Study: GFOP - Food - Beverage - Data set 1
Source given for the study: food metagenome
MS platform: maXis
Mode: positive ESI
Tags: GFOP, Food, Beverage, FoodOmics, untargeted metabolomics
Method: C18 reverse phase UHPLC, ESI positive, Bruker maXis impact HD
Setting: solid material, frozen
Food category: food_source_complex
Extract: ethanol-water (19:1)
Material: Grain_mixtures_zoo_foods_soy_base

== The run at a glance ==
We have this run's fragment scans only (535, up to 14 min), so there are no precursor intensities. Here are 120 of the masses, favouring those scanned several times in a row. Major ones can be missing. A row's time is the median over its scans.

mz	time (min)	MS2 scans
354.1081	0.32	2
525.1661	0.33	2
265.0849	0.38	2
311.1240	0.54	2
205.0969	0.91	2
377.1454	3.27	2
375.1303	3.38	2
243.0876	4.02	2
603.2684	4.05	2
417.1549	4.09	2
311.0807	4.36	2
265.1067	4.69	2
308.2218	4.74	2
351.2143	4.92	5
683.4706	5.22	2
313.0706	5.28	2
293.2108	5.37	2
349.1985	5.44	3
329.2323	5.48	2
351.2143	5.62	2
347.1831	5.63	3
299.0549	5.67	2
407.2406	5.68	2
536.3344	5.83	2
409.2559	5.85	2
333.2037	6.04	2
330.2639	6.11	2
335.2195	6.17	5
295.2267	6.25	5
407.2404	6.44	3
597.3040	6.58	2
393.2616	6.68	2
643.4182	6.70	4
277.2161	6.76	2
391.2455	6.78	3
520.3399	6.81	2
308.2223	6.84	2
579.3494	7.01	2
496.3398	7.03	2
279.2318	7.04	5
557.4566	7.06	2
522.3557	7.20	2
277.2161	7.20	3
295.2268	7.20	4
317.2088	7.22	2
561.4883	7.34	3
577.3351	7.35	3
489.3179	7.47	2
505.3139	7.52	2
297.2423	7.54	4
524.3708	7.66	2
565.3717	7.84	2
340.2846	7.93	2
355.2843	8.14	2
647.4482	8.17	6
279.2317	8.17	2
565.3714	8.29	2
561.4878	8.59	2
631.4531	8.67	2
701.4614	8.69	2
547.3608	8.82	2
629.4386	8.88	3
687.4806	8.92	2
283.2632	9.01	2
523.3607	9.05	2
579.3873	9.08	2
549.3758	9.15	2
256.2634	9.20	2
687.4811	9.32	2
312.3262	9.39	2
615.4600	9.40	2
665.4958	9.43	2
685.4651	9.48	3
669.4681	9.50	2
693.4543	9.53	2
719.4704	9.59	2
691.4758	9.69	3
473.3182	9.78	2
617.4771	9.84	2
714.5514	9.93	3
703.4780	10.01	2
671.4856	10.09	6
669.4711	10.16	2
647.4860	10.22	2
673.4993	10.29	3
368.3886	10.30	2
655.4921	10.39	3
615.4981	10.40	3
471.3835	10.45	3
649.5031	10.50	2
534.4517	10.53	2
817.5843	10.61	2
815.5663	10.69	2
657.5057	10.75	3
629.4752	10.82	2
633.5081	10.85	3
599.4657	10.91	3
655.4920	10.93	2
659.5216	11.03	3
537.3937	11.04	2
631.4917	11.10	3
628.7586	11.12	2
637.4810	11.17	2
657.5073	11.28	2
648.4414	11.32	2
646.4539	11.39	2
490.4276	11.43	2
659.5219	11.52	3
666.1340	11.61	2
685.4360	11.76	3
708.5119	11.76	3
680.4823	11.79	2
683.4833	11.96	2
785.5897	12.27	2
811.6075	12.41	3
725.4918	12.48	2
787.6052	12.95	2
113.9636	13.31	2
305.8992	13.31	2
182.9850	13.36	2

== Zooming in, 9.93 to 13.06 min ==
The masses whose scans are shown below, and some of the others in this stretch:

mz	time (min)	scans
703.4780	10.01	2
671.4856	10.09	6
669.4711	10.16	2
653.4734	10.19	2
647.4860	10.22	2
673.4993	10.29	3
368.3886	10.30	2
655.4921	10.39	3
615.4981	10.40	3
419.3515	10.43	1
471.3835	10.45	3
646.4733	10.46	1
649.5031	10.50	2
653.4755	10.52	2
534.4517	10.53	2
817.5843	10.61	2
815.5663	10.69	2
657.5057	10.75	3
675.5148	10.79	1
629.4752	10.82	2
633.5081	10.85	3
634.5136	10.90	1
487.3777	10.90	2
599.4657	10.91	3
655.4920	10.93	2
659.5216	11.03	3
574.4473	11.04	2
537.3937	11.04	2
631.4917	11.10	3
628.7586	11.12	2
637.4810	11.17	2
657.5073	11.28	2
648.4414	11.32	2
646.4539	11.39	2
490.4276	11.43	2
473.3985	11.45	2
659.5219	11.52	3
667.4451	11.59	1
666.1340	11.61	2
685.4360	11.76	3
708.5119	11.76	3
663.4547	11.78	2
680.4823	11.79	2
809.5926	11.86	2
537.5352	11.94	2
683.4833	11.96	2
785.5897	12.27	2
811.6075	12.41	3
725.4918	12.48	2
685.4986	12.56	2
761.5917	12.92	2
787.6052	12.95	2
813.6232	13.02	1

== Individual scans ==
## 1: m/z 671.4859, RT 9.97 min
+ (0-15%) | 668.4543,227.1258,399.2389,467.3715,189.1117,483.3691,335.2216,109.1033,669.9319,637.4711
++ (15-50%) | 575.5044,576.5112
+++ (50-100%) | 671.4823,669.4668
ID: Ion formula probably C39H68NaO7+.
Ranked candidates for C39H68O7 [M+Na]+: Uvaricin, CCCCCCCCCCC(OC(C)=O)C1CCC(C2CCC(C(O)CCCCCCCCCCCCC3=CC(C)OC3=O)O2)O1: 32%; other: 68%
Peak assignments: 189.1117 = C9H17O4+; 227.1258 = C10H20NaO4+; 335.2216 = C20H31O4+; 399.2389 = C21H35O7+; 483.3691 = C28H51O6+; 575.5044 = C37H67O4+ (C2HNaO3 lost); 576.5112 = C37H68O4+•; 671.4823 = precursor

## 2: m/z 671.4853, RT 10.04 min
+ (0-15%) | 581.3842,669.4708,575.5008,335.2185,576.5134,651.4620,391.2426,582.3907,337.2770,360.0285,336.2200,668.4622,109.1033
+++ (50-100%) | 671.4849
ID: Ion formula probably C39H68NaO7+. A better scan would help confirm this.

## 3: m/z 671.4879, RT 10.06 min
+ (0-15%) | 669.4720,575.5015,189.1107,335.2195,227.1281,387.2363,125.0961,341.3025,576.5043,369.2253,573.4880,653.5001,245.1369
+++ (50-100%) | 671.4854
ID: Ion formula probably C41H67O7+.

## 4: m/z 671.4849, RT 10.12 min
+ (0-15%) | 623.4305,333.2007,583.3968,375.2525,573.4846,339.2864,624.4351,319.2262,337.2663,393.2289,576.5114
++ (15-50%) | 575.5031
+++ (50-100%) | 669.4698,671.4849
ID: Ion formula probably C39H68NaO7+. A better scan would help confirm this.

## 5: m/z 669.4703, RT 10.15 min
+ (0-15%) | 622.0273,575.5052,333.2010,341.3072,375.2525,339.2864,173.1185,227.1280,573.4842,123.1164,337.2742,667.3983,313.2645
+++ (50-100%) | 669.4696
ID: Low-mass fragments fit 123.1164 C9H15+. No formula scored well. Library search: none.

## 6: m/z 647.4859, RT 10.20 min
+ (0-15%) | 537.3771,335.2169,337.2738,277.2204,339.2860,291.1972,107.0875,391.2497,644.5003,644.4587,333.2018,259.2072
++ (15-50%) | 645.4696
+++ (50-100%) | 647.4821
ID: Ion formula probably C37H68NaO7+. A better scan would help confirm this.

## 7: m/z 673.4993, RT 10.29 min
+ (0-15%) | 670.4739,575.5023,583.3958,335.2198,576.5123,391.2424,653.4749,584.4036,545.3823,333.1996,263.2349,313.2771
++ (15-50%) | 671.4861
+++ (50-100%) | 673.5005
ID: Ion formula probably C39H70NaO7+. A better scan would help confirm this.

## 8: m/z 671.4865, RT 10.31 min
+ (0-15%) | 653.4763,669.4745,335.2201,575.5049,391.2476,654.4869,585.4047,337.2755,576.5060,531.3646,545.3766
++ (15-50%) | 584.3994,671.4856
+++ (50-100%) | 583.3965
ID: Ion formula probably C39H68NaO7+.
Peak assignments: 391.2476 = C23H35O5+; 531.3646 = C30H52NaO6+; 575.5049 = C37H67O4+ (C2HNaO3 lost); 583.3965 = C34H56NaO6+ (C5H12O lost); 653.4763 = C39H66NaO6+ (H2O lost); 671.4856 = precursor

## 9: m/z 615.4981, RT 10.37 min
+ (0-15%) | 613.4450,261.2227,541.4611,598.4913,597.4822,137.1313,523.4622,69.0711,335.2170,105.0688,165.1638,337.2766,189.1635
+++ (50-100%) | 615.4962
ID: Ion formula probably C39H67O5+.

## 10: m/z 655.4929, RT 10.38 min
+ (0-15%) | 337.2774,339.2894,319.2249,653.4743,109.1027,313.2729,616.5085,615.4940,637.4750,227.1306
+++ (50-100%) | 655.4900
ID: Ion formula probably C39H68NaO6+. A better scan would help confirm this.

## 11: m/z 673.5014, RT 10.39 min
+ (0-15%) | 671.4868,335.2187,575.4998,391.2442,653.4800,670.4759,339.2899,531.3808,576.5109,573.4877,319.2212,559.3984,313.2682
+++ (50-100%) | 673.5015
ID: Ion formula probably C39H70NaO7+. This ion alone may not settle the call.
Peak assignments: 335.2187 = C18H32NaO4+; 339.2899 = C21H39O3+; 391.2442 = C21H36NaO5+; 559.3984 = C32H56NaO6+; 573.4877 = C37H65O4+; 575.4998 = C35H68NaO4+ (C4H2O3 lost); 576.5109 = C37H68O4+•; 673.5015 = precursor

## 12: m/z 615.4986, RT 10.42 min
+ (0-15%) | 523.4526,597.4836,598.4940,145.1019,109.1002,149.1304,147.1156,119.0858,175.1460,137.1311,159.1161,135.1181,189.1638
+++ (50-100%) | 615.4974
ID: Ion formula C39H67O5+; adduct and structure open.

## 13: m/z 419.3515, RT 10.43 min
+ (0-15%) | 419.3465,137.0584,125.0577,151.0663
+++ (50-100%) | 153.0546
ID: Ion formula C27H47O3+; adduct and structure open. Class: Prenol lipids.
Peak assignments: 153.0546 = C8H9O3+

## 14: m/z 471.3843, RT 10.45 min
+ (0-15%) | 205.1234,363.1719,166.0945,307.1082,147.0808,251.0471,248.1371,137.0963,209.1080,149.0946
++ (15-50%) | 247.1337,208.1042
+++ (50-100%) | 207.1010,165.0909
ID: Candidate ion formulas, none certain: C31H51O3+, score 0.53. The first would be C31H50O3 as [M+H]+. Assuming C31H51O3+: peaks explained: 207.1010 C12H15O3+, 165.0909 C10H13O2+, 147.0808 C10H11O+. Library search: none.

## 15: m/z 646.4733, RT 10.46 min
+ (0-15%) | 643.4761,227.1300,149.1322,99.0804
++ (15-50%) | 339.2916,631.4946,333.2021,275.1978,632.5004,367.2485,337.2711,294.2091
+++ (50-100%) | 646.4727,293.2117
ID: Low-mass fragments fit 149.1322 C11H17+, 99.0804 C6H11O+. No formula scored well. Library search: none.

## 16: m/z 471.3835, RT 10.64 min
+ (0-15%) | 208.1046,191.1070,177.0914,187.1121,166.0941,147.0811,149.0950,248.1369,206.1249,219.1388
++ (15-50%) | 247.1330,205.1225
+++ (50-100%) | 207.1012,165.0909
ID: Ion formula C31H51O3+; adduct and structure open. Class: Prenol lipids.
Peak assignments: 147.0811 = C10H11O+; 165.0909 = C10H13O2+; 177.0914 = C11H13O2+; 187.1121 = C13H15O+; 191.1070 = C12H15O2+; 205.1225 = C13H17O2+; 207.1012 = C12H15O3+; 247.1330 = C15H19O3+

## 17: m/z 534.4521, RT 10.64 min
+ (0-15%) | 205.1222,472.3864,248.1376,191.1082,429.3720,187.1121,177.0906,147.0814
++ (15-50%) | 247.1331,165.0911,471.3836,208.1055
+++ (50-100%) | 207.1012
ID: C33H60NO4+; most likely C33H56O4 as [M+NH4]+. No structure assigned. Class: Prenol lipids.
Peak assignments: 165.0911 = C10H13O2+; 205.1222 = C13H17O2+; 207.1012 = C12H15O3+; 247.1331 = C15H19O3+; 471.3836 = C31H51O3+

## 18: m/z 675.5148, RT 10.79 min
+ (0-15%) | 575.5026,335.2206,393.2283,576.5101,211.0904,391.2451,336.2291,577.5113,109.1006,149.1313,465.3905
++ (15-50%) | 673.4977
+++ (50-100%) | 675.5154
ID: C39H72NaO7+; most likely C39H72O7 as [M+Na]+. No structure assigned.

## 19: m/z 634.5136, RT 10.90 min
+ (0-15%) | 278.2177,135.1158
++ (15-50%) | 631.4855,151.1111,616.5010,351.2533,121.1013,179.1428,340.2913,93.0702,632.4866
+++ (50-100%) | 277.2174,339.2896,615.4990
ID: Ion formula probably C39H69O6+. What was isolated is the M+1 isotope of that ion.

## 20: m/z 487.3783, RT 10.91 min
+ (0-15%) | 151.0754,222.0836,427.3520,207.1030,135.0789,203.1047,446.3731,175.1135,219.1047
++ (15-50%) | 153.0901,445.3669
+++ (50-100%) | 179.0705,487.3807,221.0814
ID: Ion formula C31H51O4+; adduct and structure open.
Peak assignments: 151.0754 = C9H11O2+; 153.0901 = C9H13O2+; 179.0705 = C10H11O3+; 221.0814 = C12H13O4+; 445.3669 = C29H49O3+ (C2H2O lost); 487.3807 = precursor

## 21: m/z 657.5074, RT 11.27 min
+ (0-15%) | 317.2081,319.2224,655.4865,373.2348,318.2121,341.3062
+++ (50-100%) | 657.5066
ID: C39H70NaO6+; most likely C39H70O6 as [M+Na]+. No structure assigned.

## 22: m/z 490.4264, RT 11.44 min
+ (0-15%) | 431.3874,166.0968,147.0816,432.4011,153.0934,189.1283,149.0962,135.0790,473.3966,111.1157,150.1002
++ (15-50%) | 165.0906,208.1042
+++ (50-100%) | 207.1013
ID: Putatively alpha-TOCHOPHERYL ACETATE (C31H52O3, [M+NH4]+): C(CCC(C)CCCC1(C)CCc2c(C)c(OC(C)=O)c(C)c(C)c2O1)C(C)CCCC(C)C Chain isomers are possible. (Lipids and lipid-like molecules / Prenol lipids).
Peak assignments: 149.0962 = C10H13O+; 165.0906 = C10H13O2+; 207.1013 = C12H15O3+; 431.3874 = C29H51O2+ (C2H5NO lost)

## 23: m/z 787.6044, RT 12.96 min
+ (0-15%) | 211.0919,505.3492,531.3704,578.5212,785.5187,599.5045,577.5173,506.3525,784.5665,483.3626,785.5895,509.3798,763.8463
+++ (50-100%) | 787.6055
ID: Ion formula probably C44H85NO8P+. What was isolated is the M+1 isotope of that ion.

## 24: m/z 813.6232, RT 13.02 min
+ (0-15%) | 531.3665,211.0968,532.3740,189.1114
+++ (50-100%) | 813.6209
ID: Ion formula probably C50H85O8+.
Peak assignments: 189.1114 = C9H17O4+; 211.0968 = C11H15O4+; 531.3665 = C32H51O6+; 532.3740 = C32H52O6+•; 813.6209 = precursor

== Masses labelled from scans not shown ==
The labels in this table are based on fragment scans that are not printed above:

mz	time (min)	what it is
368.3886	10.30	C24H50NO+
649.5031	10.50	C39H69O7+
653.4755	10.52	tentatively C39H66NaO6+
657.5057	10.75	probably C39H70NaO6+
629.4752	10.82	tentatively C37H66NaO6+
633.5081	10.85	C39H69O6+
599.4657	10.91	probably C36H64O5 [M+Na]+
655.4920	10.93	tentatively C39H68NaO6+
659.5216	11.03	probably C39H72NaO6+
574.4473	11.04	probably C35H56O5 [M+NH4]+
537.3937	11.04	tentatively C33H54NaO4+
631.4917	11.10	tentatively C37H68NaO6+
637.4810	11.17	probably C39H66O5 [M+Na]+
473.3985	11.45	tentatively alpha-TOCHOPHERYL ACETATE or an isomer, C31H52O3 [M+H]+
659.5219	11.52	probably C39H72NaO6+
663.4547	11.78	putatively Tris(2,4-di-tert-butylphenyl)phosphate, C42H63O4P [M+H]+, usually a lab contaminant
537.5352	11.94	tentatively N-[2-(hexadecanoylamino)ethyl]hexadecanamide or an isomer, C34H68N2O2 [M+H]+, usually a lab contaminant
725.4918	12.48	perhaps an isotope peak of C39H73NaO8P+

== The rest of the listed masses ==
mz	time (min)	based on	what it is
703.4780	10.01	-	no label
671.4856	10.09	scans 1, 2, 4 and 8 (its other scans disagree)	tentatively C39H68NaO7+
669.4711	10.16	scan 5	no label
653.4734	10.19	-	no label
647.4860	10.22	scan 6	tentatively C37H68NaO7+
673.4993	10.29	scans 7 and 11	tentatively C39H70NaO7+
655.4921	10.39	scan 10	tentatively C39H68NaO6+
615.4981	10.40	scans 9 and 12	tentatively C39H67O5+
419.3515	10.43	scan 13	C27H47O3+
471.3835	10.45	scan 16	C31H51O3+
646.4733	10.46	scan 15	no label
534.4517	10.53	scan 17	probably C33H56O4 [M+NH4]+
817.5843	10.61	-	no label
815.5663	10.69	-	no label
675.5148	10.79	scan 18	probably C39H72O7 [M+Na]+
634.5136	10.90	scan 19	perhaps an isotope peak of C39H69O6+
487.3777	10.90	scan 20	C31H51O4+
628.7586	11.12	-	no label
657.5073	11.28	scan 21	probably C39H70O6 [M+Na]+
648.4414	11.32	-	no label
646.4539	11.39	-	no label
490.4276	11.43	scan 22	putatively alpha-TOCHOPHERYL ACETATE or an isomer, C31H52O3 [M+NH4]+
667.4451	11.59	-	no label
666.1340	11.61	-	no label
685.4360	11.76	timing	probably [M+Na]+ of the molecule that gives 663.4547 (putatively Tris(2,4-di-tert-butylphenyl)phosphate), usually a lab contaminant
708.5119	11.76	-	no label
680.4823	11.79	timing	probably [M+NH4]+ of the molecule that gives 663.4547 (putatively Tris(2,4-di-tert-butylphenyl)phosphate), usually a lab contaminant
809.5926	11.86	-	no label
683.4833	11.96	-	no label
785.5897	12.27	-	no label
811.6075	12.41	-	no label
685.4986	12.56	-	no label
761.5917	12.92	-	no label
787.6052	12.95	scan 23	perhaps an isotope peak of C44H85NO8P+
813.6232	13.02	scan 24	tentatively C50H85O8+

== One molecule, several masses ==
- At 11.78 min, 3 masses probably come from one molecule, putatively Tris(2,4-di-tert-butylphenyl)phosphate (C42H63O4P), usually a lab contaminant: 663.4547 [M+H]+, 685.4360 [M+Na]+ and 680.4823 [M+NH4]+.